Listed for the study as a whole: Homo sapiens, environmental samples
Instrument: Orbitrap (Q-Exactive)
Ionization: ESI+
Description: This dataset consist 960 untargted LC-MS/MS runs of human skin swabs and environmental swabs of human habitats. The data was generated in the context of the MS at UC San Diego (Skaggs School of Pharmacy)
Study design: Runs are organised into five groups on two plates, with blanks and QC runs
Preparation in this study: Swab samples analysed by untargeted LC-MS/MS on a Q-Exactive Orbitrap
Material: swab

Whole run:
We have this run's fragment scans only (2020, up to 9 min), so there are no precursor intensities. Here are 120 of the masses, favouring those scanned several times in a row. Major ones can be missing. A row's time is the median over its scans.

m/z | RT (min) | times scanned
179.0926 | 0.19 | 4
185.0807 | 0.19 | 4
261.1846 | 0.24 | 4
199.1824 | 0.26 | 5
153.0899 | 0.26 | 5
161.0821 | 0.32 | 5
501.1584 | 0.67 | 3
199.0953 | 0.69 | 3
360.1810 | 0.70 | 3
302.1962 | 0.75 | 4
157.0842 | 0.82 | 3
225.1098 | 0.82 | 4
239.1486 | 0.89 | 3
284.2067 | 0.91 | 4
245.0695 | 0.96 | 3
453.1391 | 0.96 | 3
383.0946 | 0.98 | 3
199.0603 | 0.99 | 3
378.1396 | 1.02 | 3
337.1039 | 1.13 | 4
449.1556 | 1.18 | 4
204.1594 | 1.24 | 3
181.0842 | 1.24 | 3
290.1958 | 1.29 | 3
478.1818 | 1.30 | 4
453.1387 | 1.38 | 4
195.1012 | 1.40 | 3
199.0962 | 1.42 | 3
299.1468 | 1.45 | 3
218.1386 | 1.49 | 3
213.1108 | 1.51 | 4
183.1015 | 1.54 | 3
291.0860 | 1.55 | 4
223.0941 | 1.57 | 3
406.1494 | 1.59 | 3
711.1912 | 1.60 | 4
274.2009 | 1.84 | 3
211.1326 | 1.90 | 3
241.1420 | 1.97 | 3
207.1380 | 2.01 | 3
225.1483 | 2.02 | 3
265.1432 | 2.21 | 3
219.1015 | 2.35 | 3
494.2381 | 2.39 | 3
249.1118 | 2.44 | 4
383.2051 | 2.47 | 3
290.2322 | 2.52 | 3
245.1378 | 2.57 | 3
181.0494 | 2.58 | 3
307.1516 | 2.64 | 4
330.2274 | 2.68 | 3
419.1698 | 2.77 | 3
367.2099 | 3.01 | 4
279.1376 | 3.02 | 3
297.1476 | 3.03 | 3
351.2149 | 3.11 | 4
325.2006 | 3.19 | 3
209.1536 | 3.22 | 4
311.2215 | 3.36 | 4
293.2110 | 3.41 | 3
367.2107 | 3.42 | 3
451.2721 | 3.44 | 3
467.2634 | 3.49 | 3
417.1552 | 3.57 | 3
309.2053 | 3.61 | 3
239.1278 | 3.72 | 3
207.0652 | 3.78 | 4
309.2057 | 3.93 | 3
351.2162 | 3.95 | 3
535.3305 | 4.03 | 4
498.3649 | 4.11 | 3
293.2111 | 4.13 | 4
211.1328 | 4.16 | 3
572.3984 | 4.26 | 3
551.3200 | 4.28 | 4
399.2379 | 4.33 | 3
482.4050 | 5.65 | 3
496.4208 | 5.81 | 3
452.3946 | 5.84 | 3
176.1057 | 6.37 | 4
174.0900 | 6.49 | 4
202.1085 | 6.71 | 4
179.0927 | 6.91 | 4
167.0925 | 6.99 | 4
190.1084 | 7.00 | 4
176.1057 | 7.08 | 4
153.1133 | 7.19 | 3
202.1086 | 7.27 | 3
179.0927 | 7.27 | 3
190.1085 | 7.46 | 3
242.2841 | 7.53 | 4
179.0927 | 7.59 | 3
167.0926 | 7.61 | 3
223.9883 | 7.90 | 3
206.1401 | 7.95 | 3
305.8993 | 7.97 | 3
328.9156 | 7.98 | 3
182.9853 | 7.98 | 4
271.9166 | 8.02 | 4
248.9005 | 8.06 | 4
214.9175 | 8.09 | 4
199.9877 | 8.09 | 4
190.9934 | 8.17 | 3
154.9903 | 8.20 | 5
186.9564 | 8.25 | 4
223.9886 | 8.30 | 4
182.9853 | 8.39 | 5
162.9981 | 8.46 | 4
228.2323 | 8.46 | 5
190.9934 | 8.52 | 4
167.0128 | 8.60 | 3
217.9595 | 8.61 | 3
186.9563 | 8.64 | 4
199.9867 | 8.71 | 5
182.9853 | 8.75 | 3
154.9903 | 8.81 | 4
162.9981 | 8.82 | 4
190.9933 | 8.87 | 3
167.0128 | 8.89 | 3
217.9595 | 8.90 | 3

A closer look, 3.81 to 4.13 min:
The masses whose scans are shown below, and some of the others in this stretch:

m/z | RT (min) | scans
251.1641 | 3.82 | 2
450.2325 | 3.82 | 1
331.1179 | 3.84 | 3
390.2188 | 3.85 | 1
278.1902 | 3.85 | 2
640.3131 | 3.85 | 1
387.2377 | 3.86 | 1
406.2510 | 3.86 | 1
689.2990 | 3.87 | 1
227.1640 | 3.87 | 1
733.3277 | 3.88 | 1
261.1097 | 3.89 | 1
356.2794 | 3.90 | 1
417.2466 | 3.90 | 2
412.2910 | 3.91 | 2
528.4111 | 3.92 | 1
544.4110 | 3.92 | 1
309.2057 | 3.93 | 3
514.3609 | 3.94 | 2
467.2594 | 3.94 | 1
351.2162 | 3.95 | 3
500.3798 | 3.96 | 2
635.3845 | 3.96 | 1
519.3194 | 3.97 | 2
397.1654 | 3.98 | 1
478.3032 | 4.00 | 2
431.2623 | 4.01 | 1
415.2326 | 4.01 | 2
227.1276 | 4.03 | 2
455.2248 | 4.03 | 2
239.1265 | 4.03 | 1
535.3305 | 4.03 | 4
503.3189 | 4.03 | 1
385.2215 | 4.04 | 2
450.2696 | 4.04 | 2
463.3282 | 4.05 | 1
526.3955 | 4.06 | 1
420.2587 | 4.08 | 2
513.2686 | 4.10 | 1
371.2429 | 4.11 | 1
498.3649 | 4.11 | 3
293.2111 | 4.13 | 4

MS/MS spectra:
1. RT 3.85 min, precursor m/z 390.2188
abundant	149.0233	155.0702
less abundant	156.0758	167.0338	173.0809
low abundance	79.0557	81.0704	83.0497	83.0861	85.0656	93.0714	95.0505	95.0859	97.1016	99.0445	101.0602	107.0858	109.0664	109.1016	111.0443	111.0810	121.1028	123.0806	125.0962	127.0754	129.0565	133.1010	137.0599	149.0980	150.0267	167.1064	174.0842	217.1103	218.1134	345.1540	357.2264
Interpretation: By mass alone: 155.0702 C8H11O3+, 111.0443 C6H7O2+, 95.0859 C7H11+, 83.0497 C5H7O+.

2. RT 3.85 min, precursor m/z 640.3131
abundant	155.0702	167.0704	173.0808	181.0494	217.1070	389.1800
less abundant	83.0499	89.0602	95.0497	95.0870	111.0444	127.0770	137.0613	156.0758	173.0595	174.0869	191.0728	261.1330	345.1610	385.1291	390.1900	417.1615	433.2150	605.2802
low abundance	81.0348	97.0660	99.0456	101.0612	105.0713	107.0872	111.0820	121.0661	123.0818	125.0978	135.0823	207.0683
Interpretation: By mass alone: 155.0702 C8H11O3+, 111.0444 C6H7O2+, 95.0497 C6H7O+, 89.0602 C4H9O2+, 83.0499 C5H7O+.

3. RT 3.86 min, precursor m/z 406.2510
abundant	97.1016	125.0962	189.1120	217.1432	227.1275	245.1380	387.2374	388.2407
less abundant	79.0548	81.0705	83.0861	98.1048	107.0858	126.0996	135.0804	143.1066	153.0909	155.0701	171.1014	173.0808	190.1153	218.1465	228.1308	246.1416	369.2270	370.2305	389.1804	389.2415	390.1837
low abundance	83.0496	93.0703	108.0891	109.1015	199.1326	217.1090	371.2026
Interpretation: Ion formula probably C20H37O8+.

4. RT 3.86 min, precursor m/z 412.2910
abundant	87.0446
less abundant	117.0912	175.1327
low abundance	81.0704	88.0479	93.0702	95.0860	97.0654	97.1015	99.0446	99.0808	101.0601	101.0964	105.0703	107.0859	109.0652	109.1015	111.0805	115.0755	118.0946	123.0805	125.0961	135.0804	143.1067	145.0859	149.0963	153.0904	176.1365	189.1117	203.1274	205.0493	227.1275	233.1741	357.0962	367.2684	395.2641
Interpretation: Likely formula C19H38O8 ([M+NH4]+, ion C19H42NO8+).
Possible structures for C19H38O8 [M+NH4]+ (probability): 0.14 CC(O)COC(C)COC(C)COC(C)COC(C)COC(C)COC=O (in silico); 0.06 CC(COC(C)COC(C)COC(C)COC(C)COC(C)CO)OC=O (in silico); 0.80 none of these
Assigned peaks: 87.0446: C4H7O2+; 117.0912: C6H13O2+; 175.1327: C9H19O3+

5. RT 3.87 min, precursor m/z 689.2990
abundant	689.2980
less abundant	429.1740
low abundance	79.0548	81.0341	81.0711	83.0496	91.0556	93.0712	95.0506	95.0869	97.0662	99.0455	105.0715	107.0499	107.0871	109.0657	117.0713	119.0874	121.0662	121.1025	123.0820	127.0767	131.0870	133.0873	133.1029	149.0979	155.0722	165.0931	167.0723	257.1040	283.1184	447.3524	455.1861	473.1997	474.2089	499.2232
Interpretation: By mass alone: 107.0499 C7H7O+, 83.0496 C5H7O+, 81.0341 C5H5O+, 79.0548 C6H7+.

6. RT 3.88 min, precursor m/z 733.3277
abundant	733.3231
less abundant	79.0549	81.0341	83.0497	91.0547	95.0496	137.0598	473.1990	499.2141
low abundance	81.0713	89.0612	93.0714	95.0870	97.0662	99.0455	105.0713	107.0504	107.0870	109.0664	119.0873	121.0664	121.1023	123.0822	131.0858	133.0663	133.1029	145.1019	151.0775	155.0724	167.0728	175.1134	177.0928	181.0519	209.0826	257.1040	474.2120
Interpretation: By mass alone: 145.1019 C11H13+, 131.0858 C10H11+, 95.0496 C6H7O+, 91.0547 C7H7+, 83.0497 C5H7O+, 81.0341 C5H5O+, 79.0549 C6H7+. Commonly read as 91.0547 (benzyl or tropylium), though other structures fit.

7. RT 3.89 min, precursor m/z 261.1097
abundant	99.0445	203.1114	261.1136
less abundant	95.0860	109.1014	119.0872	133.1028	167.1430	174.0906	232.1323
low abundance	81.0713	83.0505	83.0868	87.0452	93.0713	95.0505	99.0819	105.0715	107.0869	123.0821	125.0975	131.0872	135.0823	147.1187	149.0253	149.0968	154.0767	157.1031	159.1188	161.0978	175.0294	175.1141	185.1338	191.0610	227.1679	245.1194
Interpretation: By mass alone: 149.0968 C10H13O+, 109.1014 C8H13+, 99.0445 C5H7O2+, 95.0860 C7H11+.

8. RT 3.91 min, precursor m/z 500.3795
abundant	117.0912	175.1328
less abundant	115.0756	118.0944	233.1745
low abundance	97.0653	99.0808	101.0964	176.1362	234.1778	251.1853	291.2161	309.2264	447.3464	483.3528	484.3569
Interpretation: Likely PPG (8), CC(O)COC(C)COC(C)COC(C)COC(C)COC(C)COC(C)COC(C)CO (C24H50O9, [M+NH4]+).
Possible structures for C24H50O9 [M+NH4]+ (probability): 0.77 PPG (8), CC(O)COC(C)COC(C)COC(C)COC(C)COC(C)COC(C)COC(C)CO; 0.05 OCCCOCCCOCCCOCCCOCCCOCCCOCCCOCCCO; 0.04 CC(O)COC(C)COC(C)COC(C)COCC(C)OCC(C)OCC(C)OCC(C)O; 0.14 none of these
Assigned peaks: 99.0808: C6H11O+; 115.0756: C6H11O2+; 117.0912: C6H13O2+; 175.1328: C9H19O3+; 233.1745: C12H25O4+; 483.3528: C24H51O9+ (loss of NH3)

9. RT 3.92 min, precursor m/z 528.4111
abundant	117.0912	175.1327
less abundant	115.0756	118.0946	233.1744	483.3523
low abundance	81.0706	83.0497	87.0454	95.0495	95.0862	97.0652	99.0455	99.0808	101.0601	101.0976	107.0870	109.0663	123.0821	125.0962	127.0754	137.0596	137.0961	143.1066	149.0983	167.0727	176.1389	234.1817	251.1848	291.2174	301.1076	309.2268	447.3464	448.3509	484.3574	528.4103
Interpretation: Likely formula C26H54O9 ([M+NH4]+, ion C26H58NO9+). Likely class: Organooxygen compounds. This scan alone may not settle the call.
Possible structures for C26H54O9 [M+NH4]+ (probability): 0.19 CCOCC(C)OCC(C)OCC(C)OCC(C)OCC(C)OCC(C)OCC(C)OCC(C)O; 0.12 CCOC(C)COC(C)COC(C)COC(C)COC(C)COC(C)COC(C)COC(C)CO; 0.69 none of these
Assigned peaks: 99.0808: C6H11O+; 115.0756: C6H11O2+; 117.0912: C6H13O2+; 175.1327: C9H19O3+; 233.1744: C12H25O4+; 483.3523: C24H51O9+ (loss of C2H7N); 528.4103: C26H58NO9+ precursor

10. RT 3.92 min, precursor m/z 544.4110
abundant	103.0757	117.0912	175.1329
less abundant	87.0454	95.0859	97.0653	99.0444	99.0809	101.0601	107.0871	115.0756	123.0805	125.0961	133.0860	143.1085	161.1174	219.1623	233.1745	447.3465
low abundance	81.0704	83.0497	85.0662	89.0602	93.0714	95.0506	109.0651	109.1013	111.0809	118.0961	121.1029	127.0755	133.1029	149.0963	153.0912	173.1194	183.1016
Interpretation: Candidate ion formulas, none certain: C32H54N3O4+, score 0.83. If C32H54N3O4+: fragment formulas: 447.3465 C28H47O4+, 233.1745 C12H25O4+, 183.1016 C10H15O3+, 175.1329 C9H19O3+, 161.1174 C8H17O3+, 153.0912 C9H13O2+, 149.0963 C10H13O+, 127.0755 C7H11O2+, 117.0912 C6H13O2+, 115.0756 C6H11O2+, 111.0809 C7H11O+, 109.1013 C8H13+, 109.0651 C7H9O+, 103.0757 C5H11O2+, 101.0601 C5H9O2+, 99.0809 C6H11O+, 99.0444 C5H7O2+, 97.0653 C6H9O+, 95.0859 C7H11+, 83.0497 C5H7O+, 81.0704 C6H9+.

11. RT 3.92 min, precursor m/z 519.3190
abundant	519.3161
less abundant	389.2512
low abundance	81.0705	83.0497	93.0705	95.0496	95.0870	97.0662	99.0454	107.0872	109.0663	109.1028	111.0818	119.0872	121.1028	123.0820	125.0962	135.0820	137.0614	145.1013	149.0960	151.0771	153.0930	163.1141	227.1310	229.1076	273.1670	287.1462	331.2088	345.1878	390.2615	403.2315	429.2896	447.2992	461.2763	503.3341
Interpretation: By mass alone: 149.0960 C10H13O+, 145.1013 C11H13+, 95.0496 C6H7O+, 93.0705 C7H9+, 83.0497 C5H7O+, 81.0705 C6H9+.

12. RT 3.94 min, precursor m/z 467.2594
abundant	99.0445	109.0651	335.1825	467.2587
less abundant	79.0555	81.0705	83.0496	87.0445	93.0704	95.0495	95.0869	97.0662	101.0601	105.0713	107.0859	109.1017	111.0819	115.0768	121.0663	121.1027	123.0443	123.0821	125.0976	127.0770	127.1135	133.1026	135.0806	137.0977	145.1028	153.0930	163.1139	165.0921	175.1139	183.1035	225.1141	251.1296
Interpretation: By mass alone: 123.0443 C7H7O2+, 109.1017 C8H13+, 109.0651 C7H9O+, 107.0859 C8H11+, 101.0601 C5H9O2+, 99.0445 C5H7O2+, 95.0495 C6H7O+, 93.0704 C7H9+, 87.0445 C4H7O2+, 83.0496 C5H7O+, 81.0705 C6H9+. Candidate ion formulas, none certain: C20H39N2O10+, score 0.19.

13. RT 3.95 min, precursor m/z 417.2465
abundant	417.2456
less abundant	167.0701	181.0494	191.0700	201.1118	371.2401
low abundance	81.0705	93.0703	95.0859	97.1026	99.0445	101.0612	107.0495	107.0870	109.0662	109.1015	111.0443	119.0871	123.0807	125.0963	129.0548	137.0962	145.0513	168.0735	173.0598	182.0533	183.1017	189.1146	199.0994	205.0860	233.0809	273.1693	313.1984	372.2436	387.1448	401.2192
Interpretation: Elutes with scan 4, and together they fit one molecule, C19H38O8, as [M+NH4]+ there and [M+Na]+ here. The ion is then C19H38NaO8+.
Assigned peaks: 81.0705: C6H9+; 93.0703: C7H9+; 95.0859: C7H11+; 99.0445: C5H7O2+; 107.0495: C7H7O+; 109.1015: C8H13+; 111.0443: C6H7O2+; 129.0548: C6H9O3+; 137.0962: C9H13O+; 167.0701: C9H11O3+; 173.0598: C11H9O2+; 181.0494: C9H9O4+; 183.1017: C10H15O3+; 191.0700: C11H11O3+; 201.1118: C10H17O4+; 205.0860: C12H13O3+; 273.1693: C14H25O5+; 313.1984: C15H30NaO5+; 371.2401: C18H36NaO6+ (loss of CH2O2); 417.2456: C19H38NaO8+ precursor

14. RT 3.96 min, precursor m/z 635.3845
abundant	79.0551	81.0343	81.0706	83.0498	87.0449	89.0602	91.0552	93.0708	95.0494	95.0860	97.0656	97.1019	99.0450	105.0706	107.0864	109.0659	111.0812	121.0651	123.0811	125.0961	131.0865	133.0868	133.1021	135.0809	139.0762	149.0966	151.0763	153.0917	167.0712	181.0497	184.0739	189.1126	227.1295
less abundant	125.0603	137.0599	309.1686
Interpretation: By mass alone: 153.0917 C9H13O2+, 149.0966 C10H13O+, 125.0603 C7H9O2+, 121.0651 C8H9O+, 111.0812 C7H11O+, 105.0706 C8H9+, 97.1019 C7H13+, 95.0860 C7H11+, 95.0494 C6H7O+, 89.0602 C4H9O2+, 83.0498 C5H7O+, 81.0706 C6H9+, 81.0343 C5H5O+. Commonly read as 89.0602 (polyethylene glycol unit), though other structures fit.

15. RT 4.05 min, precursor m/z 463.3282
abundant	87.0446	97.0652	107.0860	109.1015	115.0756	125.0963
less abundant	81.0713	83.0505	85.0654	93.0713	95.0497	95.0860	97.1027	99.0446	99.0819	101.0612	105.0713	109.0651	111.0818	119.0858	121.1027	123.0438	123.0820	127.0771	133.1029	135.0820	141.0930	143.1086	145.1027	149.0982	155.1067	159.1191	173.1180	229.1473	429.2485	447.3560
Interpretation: By mass alone: 173.1180 C9H17O3+, 155.1067 C9H15O2+, 119.0858 C9H11+, 115.0756 C6H11O2+, 109.1015 C8H13+, 109.0651 C7H9O+, 107.0860 C8H11+, 99.0446 C5H7O2+, 97.0652 C6H9O+, 95.0860 C7H11+, 95.0497 C6H7O+, 87.0446 C4H7O2+, 85.0654 C5H9O+. Candidate ion formulas, none certain: C24H47O8+, score 0.10.

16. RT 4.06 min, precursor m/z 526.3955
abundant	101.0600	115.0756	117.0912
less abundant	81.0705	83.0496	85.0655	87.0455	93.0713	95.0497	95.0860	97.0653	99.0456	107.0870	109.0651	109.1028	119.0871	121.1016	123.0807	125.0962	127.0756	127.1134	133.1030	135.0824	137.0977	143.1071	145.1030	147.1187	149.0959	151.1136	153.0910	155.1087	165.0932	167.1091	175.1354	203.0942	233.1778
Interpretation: Ion formula probably C26H56NO9+. This ion alone may not settle the call.
Assigned peaks: 81.0705: C6H9+; 83.0496: C5H7O+; 85.0655: C5H9O+; 95.0497: C6H7O+; 95.0860: C7H11+; 97.0653: C6H9O+; 101.0600: C5H9O2+; 109.0651: C7H9O+; 115.0756: C6H11O2+; 117.0912: C6H13O2+; 121.1016: C9H13+; 127.0756: C7H11O2+; 143.1071: C8H15O2+; 149.0959: C10H13O+; 153.0910: C9H13O2+; 175.1354: C12H17N+•; 203.0942: C12H13NO2+•; 233.1778: C15H23NO+•

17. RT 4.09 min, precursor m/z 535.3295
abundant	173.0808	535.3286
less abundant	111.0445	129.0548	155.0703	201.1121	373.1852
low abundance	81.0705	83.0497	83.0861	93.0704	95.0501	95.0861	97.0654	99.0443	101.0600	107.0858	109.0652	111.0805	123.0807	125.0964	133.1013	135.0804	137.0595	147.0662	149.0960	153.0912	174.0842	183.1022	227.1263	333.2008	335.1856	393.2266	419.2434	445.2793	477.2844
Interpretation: By mass alone: 155.0703 C8H11O3+, 149.0960 C10H13O+, 133.1013 C10H13+, 129.0548 C6H9O3+, 111.0805 C7H11O+, 111.0445 C6H7O2+, 109.0652 C7H9O+, 107.0858 C8H11+, 101.0600 C5H9O2+, 99.0443 C5H7O2+, 97.0654 C6H9O+, 95.0861 C7H11+, 93.0704 C7H9+, 83.0861 C6H11+, 83.0497 C5H7O+, 81.0705 C6H9+.

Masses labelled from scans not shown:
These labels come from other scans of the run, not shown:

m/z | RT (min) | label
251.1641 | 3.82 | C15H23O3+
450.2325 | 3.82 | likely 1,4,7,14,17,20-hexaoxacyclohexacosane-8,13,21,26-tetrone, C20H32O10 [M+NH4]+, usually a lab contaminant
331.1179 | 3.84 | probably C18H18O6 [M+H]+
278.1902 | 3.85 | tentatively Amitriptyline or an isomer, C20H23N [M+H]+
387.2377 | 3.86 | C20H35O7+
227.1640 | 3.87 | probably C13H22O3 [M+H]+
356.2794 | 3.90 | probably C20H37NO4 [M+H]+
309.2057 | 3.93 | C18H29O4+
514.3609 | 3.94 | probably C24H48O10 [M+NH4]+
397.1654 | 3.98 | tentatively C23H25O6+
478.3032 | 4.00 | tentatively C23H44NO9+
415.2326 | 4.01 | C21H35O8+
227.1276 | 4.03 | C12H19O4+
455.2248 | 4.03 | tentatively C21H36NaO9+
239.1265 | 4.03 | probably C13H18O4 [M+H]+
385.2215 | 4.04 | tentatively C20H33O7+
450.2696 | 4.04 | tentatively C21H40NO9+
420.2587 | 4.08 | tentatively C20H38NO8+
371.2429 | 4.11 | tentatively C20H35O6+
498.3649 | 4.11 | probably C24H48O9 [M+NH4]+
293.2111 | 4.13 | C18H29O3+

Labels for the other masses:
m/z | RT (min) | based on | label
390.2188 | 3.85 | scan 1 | unlabelled
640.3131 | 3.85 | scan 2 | unlabelled
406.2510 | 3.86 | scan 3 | perhaps an isotope peak of C20H37O8+
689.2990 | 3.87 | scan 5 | unlabelled
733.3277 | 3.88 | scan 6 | unlabelled
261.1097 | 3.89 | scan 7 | unlabelled
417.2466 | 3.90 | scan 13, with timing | probably [M+Na]+ of the molecule that gives 412.2910 (C19H38O8)
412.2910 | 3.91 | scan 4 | probably C19H38O8 [M+NH4]+
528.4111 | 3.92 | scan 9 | probably C26H54O9 [M+NH4]+
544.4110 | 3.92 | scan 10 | unlabelled
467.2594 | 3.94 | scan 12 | unlabelled
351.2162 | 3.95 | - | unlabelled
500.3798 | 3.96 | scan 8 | likely PPG (8), C24H50O9 [M+NH4]+, usually a lab contaminant
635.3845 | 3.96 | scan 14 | unlabelled
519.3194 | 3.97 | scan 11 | unlabelled
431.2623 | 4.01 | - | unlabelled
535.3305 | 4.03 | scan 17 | unlabelled
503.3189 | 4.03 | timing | probably [M+Na]+ of the molecule that gives 498.3649 (C24H48O9)
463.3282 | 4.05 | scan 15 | unlabelled
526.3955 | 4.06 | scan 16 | tentatively C26H56NO9+
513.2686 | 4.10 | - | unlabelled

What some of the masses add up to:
- At 3.91 min, 2 masses probably come from one molecule, C19H38O8: 412.2910 [M+NH4]+ and 417.2466 [M+Na]+.
- At 4.11 min, 2 masses probably come from one molecule, C24H48O9: 498.3649 [M+NH4]+ and 503.3189 [M+Na]+.